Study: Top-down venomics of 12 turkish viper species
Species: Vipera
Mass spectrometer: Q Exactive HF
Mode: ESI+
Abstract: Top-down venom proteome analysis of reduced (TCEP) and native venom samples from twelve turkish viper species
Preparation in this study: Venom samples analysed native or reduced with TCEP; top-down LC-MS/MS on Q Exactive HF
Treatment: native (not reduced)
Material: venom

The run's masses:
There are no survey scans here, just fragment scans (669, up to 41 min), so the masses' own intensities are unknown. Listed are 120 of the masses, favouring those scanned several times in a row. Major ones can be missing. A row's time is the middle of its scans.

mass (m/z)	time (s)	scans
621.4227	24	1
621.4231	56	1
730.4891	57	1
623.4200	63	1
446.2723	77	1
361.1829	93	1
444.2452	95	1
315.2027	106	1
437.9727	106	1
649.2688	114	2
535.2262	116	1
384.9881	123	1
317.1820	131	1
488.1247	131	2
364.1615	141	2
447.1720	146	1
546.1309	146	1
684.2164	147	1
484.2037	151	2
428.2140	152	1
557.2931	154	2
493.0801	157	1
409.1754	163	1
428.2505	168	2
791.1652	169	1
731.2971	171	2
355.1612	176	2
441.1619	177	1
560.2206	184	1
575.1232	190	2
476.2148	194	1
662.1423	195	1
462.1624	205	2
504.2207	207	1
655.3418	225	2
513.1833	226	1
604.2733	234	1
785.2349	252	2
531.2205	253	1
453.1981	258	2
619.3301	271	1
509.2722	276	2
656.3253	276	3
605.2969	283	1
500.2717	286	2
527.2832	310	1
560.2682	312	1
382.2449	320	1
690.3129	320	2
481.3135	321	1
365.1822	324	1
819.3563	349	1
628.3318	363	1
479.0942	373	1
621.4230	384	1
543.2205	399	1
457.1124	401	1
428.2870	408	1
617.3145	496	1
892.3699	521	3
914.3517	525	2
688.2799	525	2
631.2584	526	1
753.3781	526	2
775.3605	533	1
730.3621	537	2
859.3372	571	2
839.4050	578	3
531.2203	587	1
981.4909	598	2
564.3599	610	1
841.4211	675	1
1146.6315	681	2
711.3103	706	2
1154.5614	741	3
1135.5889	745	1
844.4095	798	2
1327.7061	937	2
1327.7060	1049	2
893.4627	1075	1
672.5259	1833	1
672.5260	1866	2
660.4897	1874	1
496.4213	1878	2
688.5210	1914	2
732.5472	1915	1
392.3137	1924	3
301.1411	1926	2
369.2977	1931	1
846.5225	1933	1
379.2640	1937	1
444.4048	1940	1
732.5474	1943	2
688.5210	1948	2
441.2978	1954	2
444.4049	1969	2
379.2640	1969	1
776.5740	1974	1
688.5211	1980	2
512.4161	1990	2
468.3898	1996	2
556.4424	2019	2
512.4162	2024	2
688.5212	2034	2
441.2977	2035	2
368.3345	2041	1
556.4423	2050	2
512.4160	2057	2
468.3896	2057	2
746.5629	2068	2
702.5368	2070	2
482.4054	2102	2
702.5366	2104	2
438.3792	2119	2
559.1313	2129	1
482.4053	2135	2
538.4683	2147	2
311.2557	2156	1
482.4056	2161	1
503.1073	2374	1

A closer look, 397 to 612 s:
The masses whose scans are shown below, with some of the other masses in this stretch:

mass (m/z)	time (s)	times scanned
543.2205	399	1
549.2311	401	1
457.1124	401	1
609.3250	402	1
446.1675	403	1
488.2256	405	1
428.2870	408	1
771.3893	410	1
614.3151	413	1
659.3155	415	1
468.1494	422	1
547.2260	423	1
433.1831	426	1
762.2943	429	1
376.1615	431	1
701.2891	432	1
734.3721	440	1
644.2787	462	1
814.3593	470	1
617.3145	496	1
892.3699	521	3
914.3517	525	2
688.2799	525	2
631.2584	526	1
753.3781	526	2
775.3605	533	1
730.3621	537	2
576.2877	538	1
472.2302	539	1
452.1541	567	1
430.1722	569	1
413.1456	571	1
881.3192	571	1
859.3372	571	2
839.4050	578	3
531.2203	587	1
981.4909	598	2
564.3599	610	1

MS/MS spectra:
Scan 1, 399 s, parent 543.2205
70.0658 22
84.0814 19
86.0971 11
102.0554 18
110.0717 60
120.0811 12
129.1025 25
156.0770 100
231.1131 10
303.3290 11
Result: Tentative composition C25H31N6O8+. (p = 0.86).
Assigned peaks: 231.1131 C13H15N2O2+; 156.0770 C6H10N3O2+; 129.1025 C6H13N2O+; 120.0811 C8H10N+; 110.0717 C5H8N3+; 102.0554 C4H8NO2+; 86.0971 C5H12N+; 84.0814 C5H10N+; 70.0658 C4H8N+

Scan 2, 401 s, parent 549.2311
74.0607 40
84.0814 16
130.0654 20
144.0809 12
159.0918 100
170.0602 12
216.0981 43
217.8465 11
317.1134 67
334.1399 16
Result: Tentative composition C24H33N6O9+. (p = 0.58).
Assigned peaks: 334.1399 C16H20N3O5+; 317.1134 C16H17N2O5+; 216.0981 C8H14N3O4+; 170.0602 C11H8NO+; 159.0918 C10H11N2+; 144.0809 C10H10N+; 130.0654 C9H8N+; 84.0814 C5H10N+; 74.0607 C3H8NO+

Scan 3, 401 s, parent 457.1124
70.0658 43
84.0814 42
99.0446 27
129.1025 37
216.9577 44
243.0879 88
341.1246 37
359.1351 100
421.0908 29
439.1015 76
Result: Level 3: C17H21N4O9P | [M+H]+ | flavin mononucleotide or isomer | Cc1cc2nc3c(=O)[nH]c(=O)nc-3n(CC(O)C(O)C(O)COP(=O)(O)O)c2cc1C.
Assigned peaks: 439.1015 C17H20N4O8P+; 421.0908 C17H18N4O7P+; 359.1351 C17H19N4O5+; 99.0446 C5H7O2+; 84.0814 C5H10N+; 70.0658 C4H8N+

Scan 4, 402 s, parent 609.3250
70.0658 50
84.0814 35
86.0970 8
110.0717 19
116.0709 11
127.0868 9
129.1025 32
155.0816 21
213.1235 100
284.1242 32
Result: Likely formula C28H44N6O9 ([M+H]+, ion C28H45N6O9+). (p = 0.95).
Assigned peaks: 284.1242 C12H18N3O5+; 213.1235 C10H17N2O3+; 155.0816 C7H11N2O2+; 129.1025 C6H13N2O+; 127.0868 C6H11N2O+; 116.0709 C5H10NO2+; 110.0717 C5H8N3+; 86.0970 C5H12N+; 84.0814 C5H10N+; 70.0658 C4H8N+

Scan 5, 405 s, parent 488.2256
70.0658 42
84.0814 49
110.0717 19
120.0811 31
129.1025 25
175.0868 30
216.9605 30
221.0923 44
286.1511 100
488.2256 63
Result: Likely formula C22H29N7O6 ([M+H]+, ion C22H30N7O6+). A better scan would help confirm this. (p = 0.85).
Structure candidates for C22H29N7O6 [M+H]+, most likely first: N=C(N)NCCCC(NC(=O)C1CCC(=O)N1)C(=O)NC(Cc1c[nH]c2ccc(O)cc12)C(=O)O (in silico), p=0.17; not listed, p=0.83
Assigned peaks: 488.2256 C22H30N7O6+ precursor; 286.1511 C11H20N5O4+; 221.0923 C11H13N2O3+; 175.0868 C10H11N2O+; 129.1025 C6H13N2O+; 120.0811 C8H10N+; 110.0717 C5H8N3+; 84.0814 C5H10N+; 70.0658 C4H8N+

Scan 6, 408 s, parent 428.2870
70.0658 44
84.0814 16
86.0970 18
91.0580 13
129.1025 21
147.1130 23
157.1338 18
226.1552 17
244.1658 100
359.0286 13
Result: Likely formula C20H37N5O5 ([M+H]+, ion C20H38N5O5+). (p = 0.97).
Structure candidates for C20H37N5O5 [M+H]+, most likely first: CC(C)CC(NC(=O)C(C)N)C(=O)N1CCCC1C(=O)NC(CCCCN)C(=O)O (in silico), p=0.04; CCC(C)C(NC(=O)C(C)N)C(=O)N1CCCC1C(=O)NC(CCCCN)C(=O)O (in silico), p=0.04; CC(C)CC(N)C(=O)NC(C)C(=O)N1CCCC1C(=O)NC(CCCCN)C(=O)O (in silico), p=0.03; not listed, p=0.89
Assigned peaks: 244.1658 C11H22N3O3+; 226.1552 C11H20N3O2+; 157.1338 C8H17N2O+; 147.1130 C6H15N2O2+; 129.1025 C6H13N2O+; 86.0970 C5H12N+; 84.0814 C5H10N+; 70.0658 C4H8N+

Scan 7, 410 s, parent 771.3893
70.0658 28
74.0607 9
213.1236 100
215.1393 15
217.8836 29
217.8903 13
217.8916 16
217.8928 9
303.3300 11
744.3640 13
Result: Fragments with one fitting formula: 74.0607 C3H8NO+. No confident formula. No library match.

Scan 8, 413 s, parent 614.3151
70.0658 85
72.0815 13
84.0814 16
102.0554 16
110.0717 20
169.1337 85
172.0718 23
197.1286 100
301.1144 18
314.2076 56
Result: Fragments with one fitting formula: 172.0718 C6H10N3O3+, 169.1337 C9H17N2O+, 110.0717 C5H8N3+, 102.0554 C4H8NO2+, 84.0814 C5H10N+, 72.0815 C4H10N+, 70.0658 C4H8N+. Commonly read as 110.0717 (histidine immonium), 84.0814 (lysine or pipecolate immonium), 70.0658 (proline immonium), though other structures fit. No confident formula. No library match.

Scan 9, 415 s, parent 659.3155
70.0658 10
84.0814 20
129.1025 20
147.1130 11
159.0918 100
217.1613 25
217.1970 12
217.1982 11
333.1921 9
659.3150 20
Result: Fragments with one fitting formula: 159.0918 C10H11N2+, 147.1130 C6H15N2O2+, 129.1025 C6H13N2O+, 84.0814 C5H10N+, 70.0658 C4H8N+. Commonly read as 159.0918 (tryptophan immonium), 84.0814 (lysine or pipecolate immonium), though other structures fit. No confident formula. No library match.

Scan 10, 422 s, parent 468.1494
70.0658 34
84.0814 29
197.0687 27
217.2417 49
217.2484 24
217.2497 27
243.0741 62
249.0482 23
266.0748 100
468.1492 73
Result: Likely formula C20H23N5O7 ([M+Na]+, ion C20H23N5NaO7+). (p = 0.93).
Structure candidates for C20H23N5O7 [M+Na]+, most likely first: NC(=O)CC(NC(=O)C1CCC(=O)N1)C(=O)NC(Cc1c[nH]c2ccc(O)cc12)C(=O)O (in silico), p=0.16; not listed, p=0.84
Assigned peaks: 468.1492 C20H23N5NaO7+ precursor; 266.0748 C9H13N3NaO5+; 249.0482 C9H10N2NaO5+; 243.0741 C11H12N2NaO3+; 197.0687 C10H10N2NaO+; 84.0814 C5H10N+; 70.0658 C4H8N+

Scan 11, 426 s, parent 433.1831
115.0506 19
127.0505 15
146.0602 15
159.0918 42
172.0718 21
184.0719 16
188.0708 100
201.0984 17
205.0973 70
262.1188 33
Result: Likely formula C19H24N6O6 ([M+H]+, ion C19H25N6O6+). (p = 1.00). Class: Polypeptides.
Assigned peaks: 262.1188 C13H16N3O3+; 205.0973 C11H13N2O2+; 201.0984 C7H13N4O3+; 188.0708 C11H10NO2+; 184.0719 C7H10N3O3+; 172.0718 C6H10N3O3+; 159.0918 C10H11N2+; 146.0602 C9H8NO+; 127.0505 C5H7N2O2+; 115.0506 C4H7N2O2+

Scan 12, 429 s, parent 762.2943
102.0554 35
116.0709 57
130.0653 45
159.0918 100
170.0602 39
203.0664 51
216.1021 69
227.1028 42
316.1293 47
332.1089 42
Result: Tentative composition C33H44N7O14+. (p = 0.60).
Structure candidates for C33H43N7O14 [M+H]+, most likely first: NC(Cc1c[nH]c2ccccc12)C(=O)NC(CCC(=O)O)C(=O)NC(CO)C(=O)NC(CC(=O)O)C(=O)NC(CCC(=O)O)C(=O)N1CCCC1C(=O)O (in silico), p=0.10; not listed, p=0.90
Assigned peaks: 332.1089 C12H18N3O8+; 316.1293 C16H18N3O4+; 227.1028 C10H15N2O4+; 216.1021 C13H14NO2+; 203.0664 C7H11N2O5+; 170.0602 C11H8NO+; 159.0918 C10H11N2+; 130.0653 C9H8N+; 116.0709 C5H10NO2+; 102.0554 C4H8NO2+

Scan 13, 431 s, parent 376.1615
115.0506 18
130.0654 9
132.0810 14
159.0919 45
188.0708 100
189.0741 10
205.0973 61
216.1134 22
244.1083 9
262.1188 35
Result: Likely formula C17H21N5O5 ([M+H]+, ion C17H22N5O5+). (p = 1.00).
Structure candidates for C17H21N5O5 [M+H]+, most likely first: NCC(=O)NCC(=O)NCC(=O)NC(Cc1c[nH]c2ccccc12)C(=O)O (in silico), p=0.16; not listed, p=0.84
Assigned peaks: 262.1188 C13H16N3O3+; 244.1083 C13H14N3O2+; 216.1134 C12H14N3O+; 205.0973 C11H13N2O2+; 188.0708 C11H10NO2+; 159.0919 C10H11N2+; 132.0810 C9H10N+; 130.0654 C9H8N+; 115.0506 C4H7N2O2+

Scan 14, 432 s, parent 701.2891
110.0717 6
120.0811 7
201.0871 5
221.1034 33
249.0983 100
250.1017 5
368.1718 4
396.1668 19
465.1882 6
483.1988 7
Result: Likely formula C31H40N8O11 ([M+H]+, ion C31H41N8O11+). (p = 0.95).
Structure candidates for C31H40N8O11 [M+H]+, most likely first: CC(NC(=O)C(CCC(=O)O)NC(=O)C(CO)NC(=O)C(Cc1ccccc1)NC(=O)C(Cc1cnc[nH]1)NC(=O)C1CCC(=O)N1)C(=O)O (in silico), p=0.21; not listed, p=0.79
Assigned peaks: 201.0871 C8H13N2O4+; 120.0811 C8H10N+; 110.0717 C5H8N3+

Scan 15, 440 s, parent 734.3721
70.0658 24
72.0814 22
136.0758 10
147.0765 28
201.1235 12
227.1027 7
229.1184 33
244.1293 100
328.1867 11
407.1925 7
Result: Tentative composition C34H52N7O11+. (p = 0.75).
Assigned peaks: 328.1867 C15H26N3O5+; 244.1293 C10H18N3O4+; 229.1184 C10H17N2O4+; 227.1027 C10H15N2O4+; 201.1235 C9H17N2O3+; 147.0765 C5H11N2O3+; 136.0758 C8H10NO+; 72.0814 C4H10N+; 70.0658 C4H8N+

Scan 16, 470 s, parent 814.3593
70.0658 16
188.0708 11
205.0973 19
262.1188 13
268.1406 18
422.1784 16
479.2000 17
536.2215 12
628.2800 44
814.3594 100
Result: Fragments with one fitting formula: 70.0658 C4H8N+. Commonly read as 70.0658 (proline immonium), though other structures fit. No confident formula. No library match.

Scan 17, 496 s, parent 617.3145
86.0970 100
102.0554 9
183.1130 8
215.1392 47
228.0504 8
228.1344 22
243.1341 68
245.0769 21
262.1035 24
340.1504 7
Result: Likely formula C26H44N6O11 ([M+H]+, ion C26H45N6O11+). (p = 0.83).
Assigned peaks: 340.1504 C15H22N3O6+; 262.1035 C9H16N3O6+; 245.0769 C9H13N2O6+; 243.1341 C11H19N2O4+; 228.1344 C10H18N3O3+; 228.0504 C9H10NO6+; 215.1392 C10H19N2O3+; 183.1130 C9H15N2O2+; 102.0554 C4H8NO2+; 86.0970 C5H12N+

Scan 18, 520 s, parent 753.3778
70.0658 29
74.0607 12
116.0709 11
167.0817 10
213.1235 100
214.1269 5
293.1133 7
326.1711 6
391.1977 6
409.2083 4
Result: Fragments with one fitting formula: 167.0817 C8H11N2O2+, 116.0709 C5H10NO2+, 74.0607 C3H8NO+, 70.0658 C4H8N+. Commonly read as 70.0658 (proline immonium), though other structures fit. No confident formula. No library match.

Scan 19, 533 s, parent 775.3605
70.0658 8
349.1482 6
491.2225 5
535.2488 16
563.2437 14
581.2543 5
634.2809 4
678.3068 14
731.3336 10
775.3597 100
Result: Fragments with one fitting formula: 70.0658 C4H8N+. Commonly read as 70.0658 (proline immonium), though other structures fit. No confident formula. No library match.

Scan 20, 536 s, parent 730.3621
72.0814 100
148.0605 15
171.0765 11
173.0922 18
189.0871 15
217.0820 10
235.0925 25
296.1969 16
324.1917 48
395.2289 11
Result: Likely formula C31H51N7O13 ([M+H]+, ion C31H52N7O13+). (p = 0.94). Class: Polypeptides.
Assigned peaks: 324.1917 C16H26N3O4+; 296.1969 C15H26N3O3+; 235.0925 C8H15N2O6+; 217.0820 C8H13N2O5+; 189.0871 C7H13N2O4+; 173.0922 C7H13N2O3+; 171.0765 C7H11N2O3+; 148.0605 C5H10NO4+; 72.0814 C4H10N+

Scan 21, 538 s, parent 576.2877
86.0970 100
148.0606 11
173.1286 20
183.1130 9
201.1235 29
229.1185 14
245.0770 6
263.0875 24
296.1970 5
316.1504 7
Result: Likely formula C24H41N5O11 ([M+H]+, ion C24H42N5O11+). (p = 0.99).
Assigned peaks: 316.1504 C13H22N3O6+; 296.1970 C15H26N3O3+; 263.0875 C9H15N2O7+; 245.0770 C9H13N2O6+; 229.1185 C10H17N2O4+; 201.1235 C9H17N2O3+; 183.1130 C9H15N2O2+; 173.1286 C8H17N2O2+; 148.0606 C5H10NO4+; 86.0970 C5H12N+

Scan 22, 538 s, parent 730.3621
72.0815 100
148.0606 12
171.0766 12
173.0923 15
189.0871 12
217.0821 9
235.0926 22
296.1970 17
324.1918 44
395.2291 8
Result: Likely formula C31H51N7O13 ([M+H]+, ion C31H52N7O13+). (p = 0.94).
Assigned peaks: 324.1918 C16H26N3O4+; 296.1970 C15H26N3O3+; 235.0926 C8H15N2O6+; 217.0821 C8H13N2O5+; 189.0871 C7H13N2O4+; 173.0923 C7H13N2O3+; 171.0766 C7H11N2O3+; 148.0606 C5H10NO4+; 72.0815 C4H10N+

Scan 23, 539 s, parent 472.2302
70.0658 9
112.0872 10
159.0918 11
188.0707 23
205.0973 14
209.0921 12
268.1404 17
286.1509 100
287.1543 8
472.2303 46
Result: Likely formula C22H29N7O5 ([M+H]+, ion C22H30N7O5+). (p = 1.00). Class: Carboxylic acids and derivatives.
Assigned peaks: 472.2303 C22H30N7O5+ precursor; 286.1509 C11H20N5O4+; 268.1404 C11H18N5O3+; 209.0921 C10H13N2O3+; 205.0973 C11H13N2O2+; 188.0707 C11H10NO2+; 159.0918 C10H11N2+; 112.0872 C5H10N3+; 70.0658 C4H8N+

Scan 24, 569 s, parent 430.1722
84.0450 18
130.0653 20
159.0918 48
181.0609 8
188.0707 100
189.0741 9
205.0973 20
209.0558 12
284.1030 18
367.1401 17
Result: Tentatively NC(=O)CC(NC(=O)C1CCC(=O)N1)C(=O)NC(Cc1c[nH]c2ccccc12)C(=O)O or a related isomer (C20H23N5O6, [M+H]+). (p = 0.52).
Structure candidates, most likely first: NC(=O)CC(NC(=O)C1CCC(=O)N1)C(=O)NC(Cc1c[nH]c2ccccc12)C(=O)O as [M+H]+, p=0.32; NC(=O)CC(NC(=O)C(N)CCC(=O)O)C(=O)NC(Cc1c[nH]c2ccccc12)C(=O)O as [M+H-H2O]+, p=0.11; NC(=O)CC(NC(=O)C1NCCC1=O)C(=O)NC(Cc1c[nH]c2ccccc12)C(=O)O as [M+H]+, p=0.04; not listed, p=0.53
Assigned peaks: 367.1401 C19H19N4O4+; 284.1030 C15H14N3O3+; 209.0558 C9H9N2O4+; 205.0973 C11H13N2O2+; 188.0707 C11H10NO2+; 181.0609 C8H9N2O3+; 159.0918 C10H11N2+; 130.0653 C9H8N+; 84.0450 C4H6NO+

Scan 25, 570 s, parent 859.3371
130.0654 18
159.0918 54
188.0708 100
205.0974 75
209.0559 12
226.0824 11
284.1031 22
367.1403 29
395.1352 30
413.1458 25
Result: Elutes with scan 24, and the two masses fit one molecule, C20H23N5O6, as [M+H]+ there and [2M+H]+ here. That would make the ion C40H47N10O12+.
Assigned peaks: 284.1031 C15H14N3O3+; 226.0824 C9H12N3O4+; 209.0559 C9H9N2O4+; 205.0974 C11H13N2O2+; 188.0708 C11H10NO2+; 159.0918 C10H11N2+; 130.0654 C9H8N+

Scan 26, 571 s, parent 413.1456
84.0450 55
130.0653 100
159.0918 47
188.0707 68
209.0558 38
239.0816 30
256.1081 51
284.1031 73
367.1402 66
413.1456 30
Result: Appears at about the same time as scan 24, and the two masses fit one molecule, C20H23N5O6, as [M+H]+ there and [M+H-NH3]+ here. That would make the ion C20H21N4O6+.
Assigned peaks: 413.1456 C20H21N4O6+ precursor; 367.1402 C19H19N4O4+; 284.1031 C15H14N3O3+; 256.1081 C14H14N3O2+; 239.0816 C14H11N2O2+; 209.0558 C9H9N2O4+; 188.0707 C11H10NO2+; 159.0918 C10H11N2+; 130.0653 C9H8N+; 84.0450 C4H6NO+

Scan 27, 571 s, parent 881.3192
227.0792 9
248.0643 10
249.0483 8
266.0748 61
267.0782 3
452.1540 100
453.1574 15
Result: Elutes with scan 24, and the two masses fit one molecule, C20H23N5O6, as [M+H]+ there and [2M+Na]+ here. The ion is then C40H46N10NaO12+.

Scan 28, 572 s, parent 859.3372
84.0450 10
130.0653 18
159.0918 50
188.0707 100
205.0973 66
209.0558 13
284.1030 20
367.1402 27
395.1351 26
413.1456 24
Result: Comes out with scan 24, and together they fit one molecule, C20H23N5O6, as [M+H]+ there and [2M+H]+ here. That would make the ion C40H47N10O12+.
Assigned peaks: 284.1030 C15H14N3O3+; 209.0558 C9H9N2O4+; 205.0973 C11H13N2O2+; 188.0707 C11H10NO2+; 159.0918 C10H11N2+; 130.0653 C9H8N+; 84.0450 C4H6NO+

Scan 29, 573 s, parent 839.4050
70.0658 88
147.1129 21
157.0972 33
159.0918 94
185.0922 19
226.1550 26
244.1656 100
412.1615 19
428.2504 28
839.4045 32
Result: Likely formula C39H54N10O11 ([M+H]+, ion C39H55N10O11+). (p = 0.93). Class: Peptidomimetics.
Structure candidates for C39H54N10O11 [M+H]+, most likely first: NCCCCC(NC(=O)C1CCCN1C(=O)C(CO)NC(=O)C1CCCN1C(=O)C(Cc1c[nH]c2ccccc12)NC(=O)C(CC(N)=O)NC(=O)C1CCC(=O)N1)C(=O)O (in silico), p=0.17; not listed, p=0.83
Assigned peaks: 839.4045 C39H55N10O11+ precursor; 244.1656 C11H22N3O3+; 226.1550 C11H20N3O2+; 185.0922 C8H13N2O3+; 159.0918 C10H11N2+; 157.0972 C7H13N2O2+; 147.1129 C6H15N2O2+; 70.0658 C4H8N+

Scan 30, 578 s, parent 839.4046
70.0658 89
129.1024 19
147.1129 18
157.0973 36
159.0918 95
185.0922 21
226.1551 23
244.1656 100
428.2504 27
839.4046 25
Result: Composition C39H55N10O11+; not identified further. (p = 0.93).
Assigned peaks: 839.4046 C39H55N10O11+ precursor; 244.1656 C11H22N3O3+; 226.1551 C11H20N3O2+; 185.0922 C8H13N2O3+; 159.0918 C10H11N2+; 157.0973 C7H13N2O2+; 147.1129 C6H15N2O2+; 129.1024 C6H13N2O+; 70.0658 C4H8N+

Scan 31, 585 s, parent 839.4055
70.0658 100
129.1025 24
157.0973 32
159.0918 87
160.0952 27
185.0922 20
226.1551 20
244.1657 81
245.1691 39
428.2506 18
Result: Composition C39H55N10O11+; not identified further. (p = 0.93). Class: Peptidomimetics.
Assigned peaks: 244.1657 C11H22N3O3+; 226.1551 C11H20N3O2+; 185.0922 C8H13N2O3+; 159.0918 C10H11N2+; 157.0973 C7H13N2O2+; 129.1025 C6H13N2O+; 70.0658 C4H8N+

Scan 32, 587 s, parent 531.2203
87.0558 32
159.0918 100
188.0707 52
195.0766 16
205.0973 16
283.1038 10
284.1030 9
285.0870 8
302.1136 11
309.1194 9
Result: Likely formula C24H30N6O8 ([M+H]+, ion C24H31N6O8+). (p = 0.99).
Structure candidates for C24H30N6O8 [M+H]+, most likely first: CC(O)C(NC(=O)C1CCC(=O)N1)C(=O)NC(CC(N)=O)C(=O)NC(Cc1c[nH]c2ccccc12)C(=O)O (in silico), p=0.17; not listed, p=0.83
Assigned peaks: 309.1194 C13H17N4O5+; 302.1136 C15H16N3O4+; 285.0870 C15H13N2O4+; 284.1030 C15H14N3O3+; 283.1038 C11H15N4O5+; 205.0973 C11H13N2O2+; 195.0766 C9H11N2O3+; 188.0707 C11H10NO2+; 159.0918 C10H11N2+; 87.0558 C3H7N2O+

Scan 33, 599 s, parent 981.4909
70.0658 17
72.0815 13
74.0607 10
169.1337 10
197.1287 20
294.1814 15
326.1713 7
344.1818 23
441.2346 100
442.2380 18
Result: Fragments with one fitting formula: 169.1337 C9H17N2O+, 74.0607 C3H8NO+, 72.0815 C4H10N+. No confident formula. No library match.

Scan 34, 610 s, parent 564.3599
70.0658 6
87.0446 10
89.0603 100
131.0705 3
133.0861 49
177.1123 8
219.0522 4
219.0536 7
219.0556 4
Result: Composition C24H54NO13+; not identified further. (p = 1.00).
Assigned peaks: 177.1123 C8H17O4+; 133.0861 C6H13O3+; 89.0603 C4H9O2+; 87.0446 C4H7O2+

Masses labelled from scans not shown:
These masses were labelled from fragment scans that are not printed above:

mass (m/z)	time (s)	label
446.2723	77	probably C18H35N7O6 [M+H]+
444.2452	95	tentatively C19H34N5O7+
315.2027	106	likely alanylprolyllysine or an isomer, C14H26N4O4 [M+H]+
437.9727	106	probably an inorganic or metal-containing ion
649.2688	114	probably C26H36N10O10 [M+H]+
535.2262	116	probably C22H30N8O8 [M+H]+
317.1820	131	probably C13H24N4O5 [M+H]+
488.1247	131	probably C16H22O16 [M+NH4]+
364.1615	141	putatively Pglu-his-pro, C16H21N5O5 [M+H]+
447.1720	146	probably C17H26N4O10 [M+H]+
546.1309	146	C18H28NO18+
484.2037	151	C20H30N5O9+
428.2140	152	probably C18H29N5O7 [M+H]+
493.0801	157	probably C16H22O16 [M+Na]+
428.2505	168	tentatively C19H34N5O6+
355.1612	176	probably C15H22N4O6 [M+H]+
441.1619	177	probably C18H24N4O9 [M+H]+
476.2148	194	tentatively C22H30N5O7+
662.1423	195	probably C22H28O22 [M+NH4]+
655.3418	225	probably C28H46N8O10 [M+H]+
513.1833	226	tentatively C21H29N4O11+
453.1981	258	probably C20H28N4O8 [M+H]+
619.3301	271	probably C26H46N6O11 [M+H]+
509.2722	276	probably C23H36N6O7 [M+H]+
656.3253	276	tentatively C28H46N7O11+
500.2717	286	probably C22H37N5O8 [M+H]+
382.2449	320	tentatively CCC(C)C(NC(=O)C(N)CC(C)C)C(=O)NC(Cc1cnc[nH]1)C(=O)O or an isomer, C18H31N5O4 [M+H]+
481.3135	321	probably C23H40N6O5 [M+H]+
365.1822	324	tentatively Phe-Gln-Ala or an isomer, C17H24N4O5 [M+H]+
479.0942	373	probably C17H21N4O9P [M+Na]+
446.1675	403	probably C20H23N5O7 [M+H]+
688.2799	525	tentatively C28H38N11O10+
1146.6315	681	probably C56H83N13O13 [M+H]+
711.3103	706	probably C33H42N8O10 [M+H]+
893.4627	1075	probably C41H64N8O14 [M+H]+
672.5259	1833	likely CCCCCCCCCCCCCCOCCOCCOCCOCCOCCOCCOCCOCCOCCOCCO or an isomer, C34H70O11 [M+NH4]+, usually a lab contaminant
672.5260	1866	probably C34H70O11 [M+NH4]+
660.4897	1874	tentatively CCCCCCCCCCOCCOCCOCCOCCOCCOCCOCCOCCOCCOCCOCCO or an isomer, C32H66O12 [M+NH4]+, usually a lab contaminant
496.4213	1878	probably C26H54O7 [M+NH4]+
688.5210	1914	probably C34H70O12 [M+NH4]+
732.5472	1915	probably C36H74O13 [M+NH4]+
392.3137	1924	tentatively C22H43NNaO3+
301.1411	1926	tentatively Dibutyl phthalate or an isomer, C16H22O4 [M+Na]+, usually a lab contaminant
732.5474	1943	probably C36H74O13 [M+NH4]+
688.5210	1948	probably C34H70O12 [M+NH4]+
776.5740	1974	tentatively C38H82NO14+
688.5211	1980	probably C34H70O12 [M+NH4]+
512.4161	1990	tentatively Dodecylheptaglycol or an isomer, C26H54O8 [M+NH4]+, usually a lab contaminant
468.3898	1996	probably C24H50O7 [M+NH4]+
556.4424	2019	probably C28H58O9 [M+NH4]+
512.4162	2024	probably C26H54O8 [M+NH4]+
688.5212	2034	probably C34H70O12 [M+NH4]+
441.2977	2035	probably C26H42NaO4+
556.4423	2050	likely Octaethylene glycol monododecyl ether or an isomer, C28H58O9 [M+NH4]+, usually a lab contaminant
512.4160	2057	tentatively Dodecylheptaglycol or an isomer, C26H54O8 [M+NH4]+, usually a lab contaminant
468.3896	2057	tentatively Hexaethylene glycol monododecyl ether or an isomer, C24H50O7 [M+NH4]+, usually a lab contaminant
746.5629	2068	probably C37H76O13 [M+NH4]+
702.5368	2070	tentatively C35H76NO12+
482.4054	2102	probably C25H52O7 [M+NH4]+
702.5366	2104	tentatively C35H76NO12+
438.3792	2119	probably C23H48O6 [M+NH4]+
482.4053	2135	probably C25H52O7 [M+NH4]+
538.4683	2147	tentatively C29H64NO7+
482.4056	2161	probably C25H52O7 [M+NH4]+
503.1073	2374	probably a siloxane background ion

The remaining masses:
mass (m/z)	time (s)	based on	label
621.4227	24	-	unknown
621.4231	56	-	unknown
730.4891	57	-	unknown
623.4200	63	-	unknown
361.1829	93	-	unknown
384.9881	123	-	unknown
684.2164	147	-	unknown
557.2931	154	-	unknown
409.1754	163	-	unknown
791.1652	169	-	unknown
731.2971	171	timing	probably [2M+Na]+ of the molecule that gives 355.1612 (C15H22N4O6)
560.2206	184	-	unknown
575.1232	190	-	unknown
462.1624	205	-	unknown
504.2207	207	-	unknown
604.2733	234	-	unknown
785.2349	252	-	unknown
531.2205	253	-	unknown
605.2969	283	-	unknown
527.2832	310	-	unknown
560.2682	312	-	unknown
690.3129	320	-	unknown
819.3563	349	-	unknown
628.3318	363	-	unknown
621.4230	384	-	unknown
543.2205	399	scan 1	tentatively C25H31N6O8+
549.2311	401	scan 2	tentatively C24H33N6O9+
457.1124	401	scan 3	tentatively flavin mononucleotide or an isomer, C17H21N4O9P [M+H]+
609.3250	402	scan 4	probably C28H44N6O9 [M+H]+
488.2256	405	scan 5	probably C22H29N7O6 [M+H]+
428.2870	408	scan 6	probably C20H37N5O5 [M+H]+
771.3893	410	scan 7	unknown
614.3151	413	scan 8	unknown
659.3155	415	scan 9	unknown
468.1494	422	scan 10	probably C20H23N5O7 [M+Na]+
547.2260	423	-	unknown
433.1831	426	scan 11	probably C19H24N6O6 [M+H]+
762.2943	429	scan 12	tentatively C33H44N7O14+
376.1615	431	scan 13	probably C17H21N5O5 [M+H]+
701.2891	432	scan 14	probably C31H40N8O11 [M+H]+
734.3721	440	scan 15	tentatively C34H52N7O11+
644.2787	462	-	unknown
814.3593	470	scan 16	unknown
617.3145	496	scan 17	probably C26H44N6O11 [M+H]+
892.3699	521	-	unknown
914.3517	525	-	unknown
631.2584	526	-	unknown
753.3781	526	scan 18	unknown
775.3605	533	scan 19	unknown
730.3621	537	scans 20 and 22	probably C31H51N7O13 [M+H]+
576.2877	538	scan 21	probably C24H41N5O11 [M+H]+
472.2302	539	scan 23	probably C22H29N7O5 [M+H]+
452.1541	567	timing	probably [M+Na]+ of the molecule that gives 430.1722 (C20H23N5O6)
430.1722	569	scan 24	tentatively NC(=O)CC(NC(=O)C1CCC(=O)N1)C(=O)NC(Cc1c[nH]c2ccccc12)C(=O)O or an isomer, C20H23N5O6 [M+H]+
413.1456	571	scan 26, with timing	probably [M+H-NH3]+ of the molecule that gives 430.1722 (C20H23N5O6)
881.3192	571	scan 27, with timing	probably [2M+Na]+ of the molecule that gives 430.1722 (C20H23N5O6)
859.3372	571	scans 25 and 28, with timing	probably [2M+H]+ of the molecule that gives 430.1722 (C20H23N5O6)
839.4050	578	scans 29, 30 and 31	probably C39H54N10O11 [M+H]+
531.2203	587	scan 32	probably C24H30N6O8 [M+H]+
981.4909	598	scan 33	unknown
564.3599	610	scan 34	C24H54NO13+
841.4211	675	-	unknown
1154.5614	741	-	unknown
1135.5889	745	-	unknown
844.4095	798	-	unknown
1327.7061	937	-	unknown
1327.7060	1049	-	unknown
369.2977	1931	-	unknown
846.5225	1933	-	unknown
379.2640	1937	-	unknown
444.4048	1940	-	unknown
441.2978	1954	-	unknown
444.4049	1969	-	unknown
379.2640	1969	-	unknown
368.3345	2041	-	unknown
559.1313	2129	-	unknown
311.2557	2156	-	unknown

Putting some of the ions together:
- At 176 s, 2 masses probably come from one molecule, C15H22N4O6: 355.1612 [M+H]+ and 731.2971 [2M+Na]+.
- At 569 s, 5 masses probably come from one molecule, tentatively NC(=O)CC(NC(=O)C1CCC(=O)N1)C(=O)NC(Cc1c[nH]c2ccccc12)C(=O)O or an isomer (C20H23N5O6): 430.1722 [M+H]+, 452.1541 [M+Na]+, 859.3372 [2M+H]+, 881.3192 [2M+Na]+ and 413.1456 [M+H-NH3]+.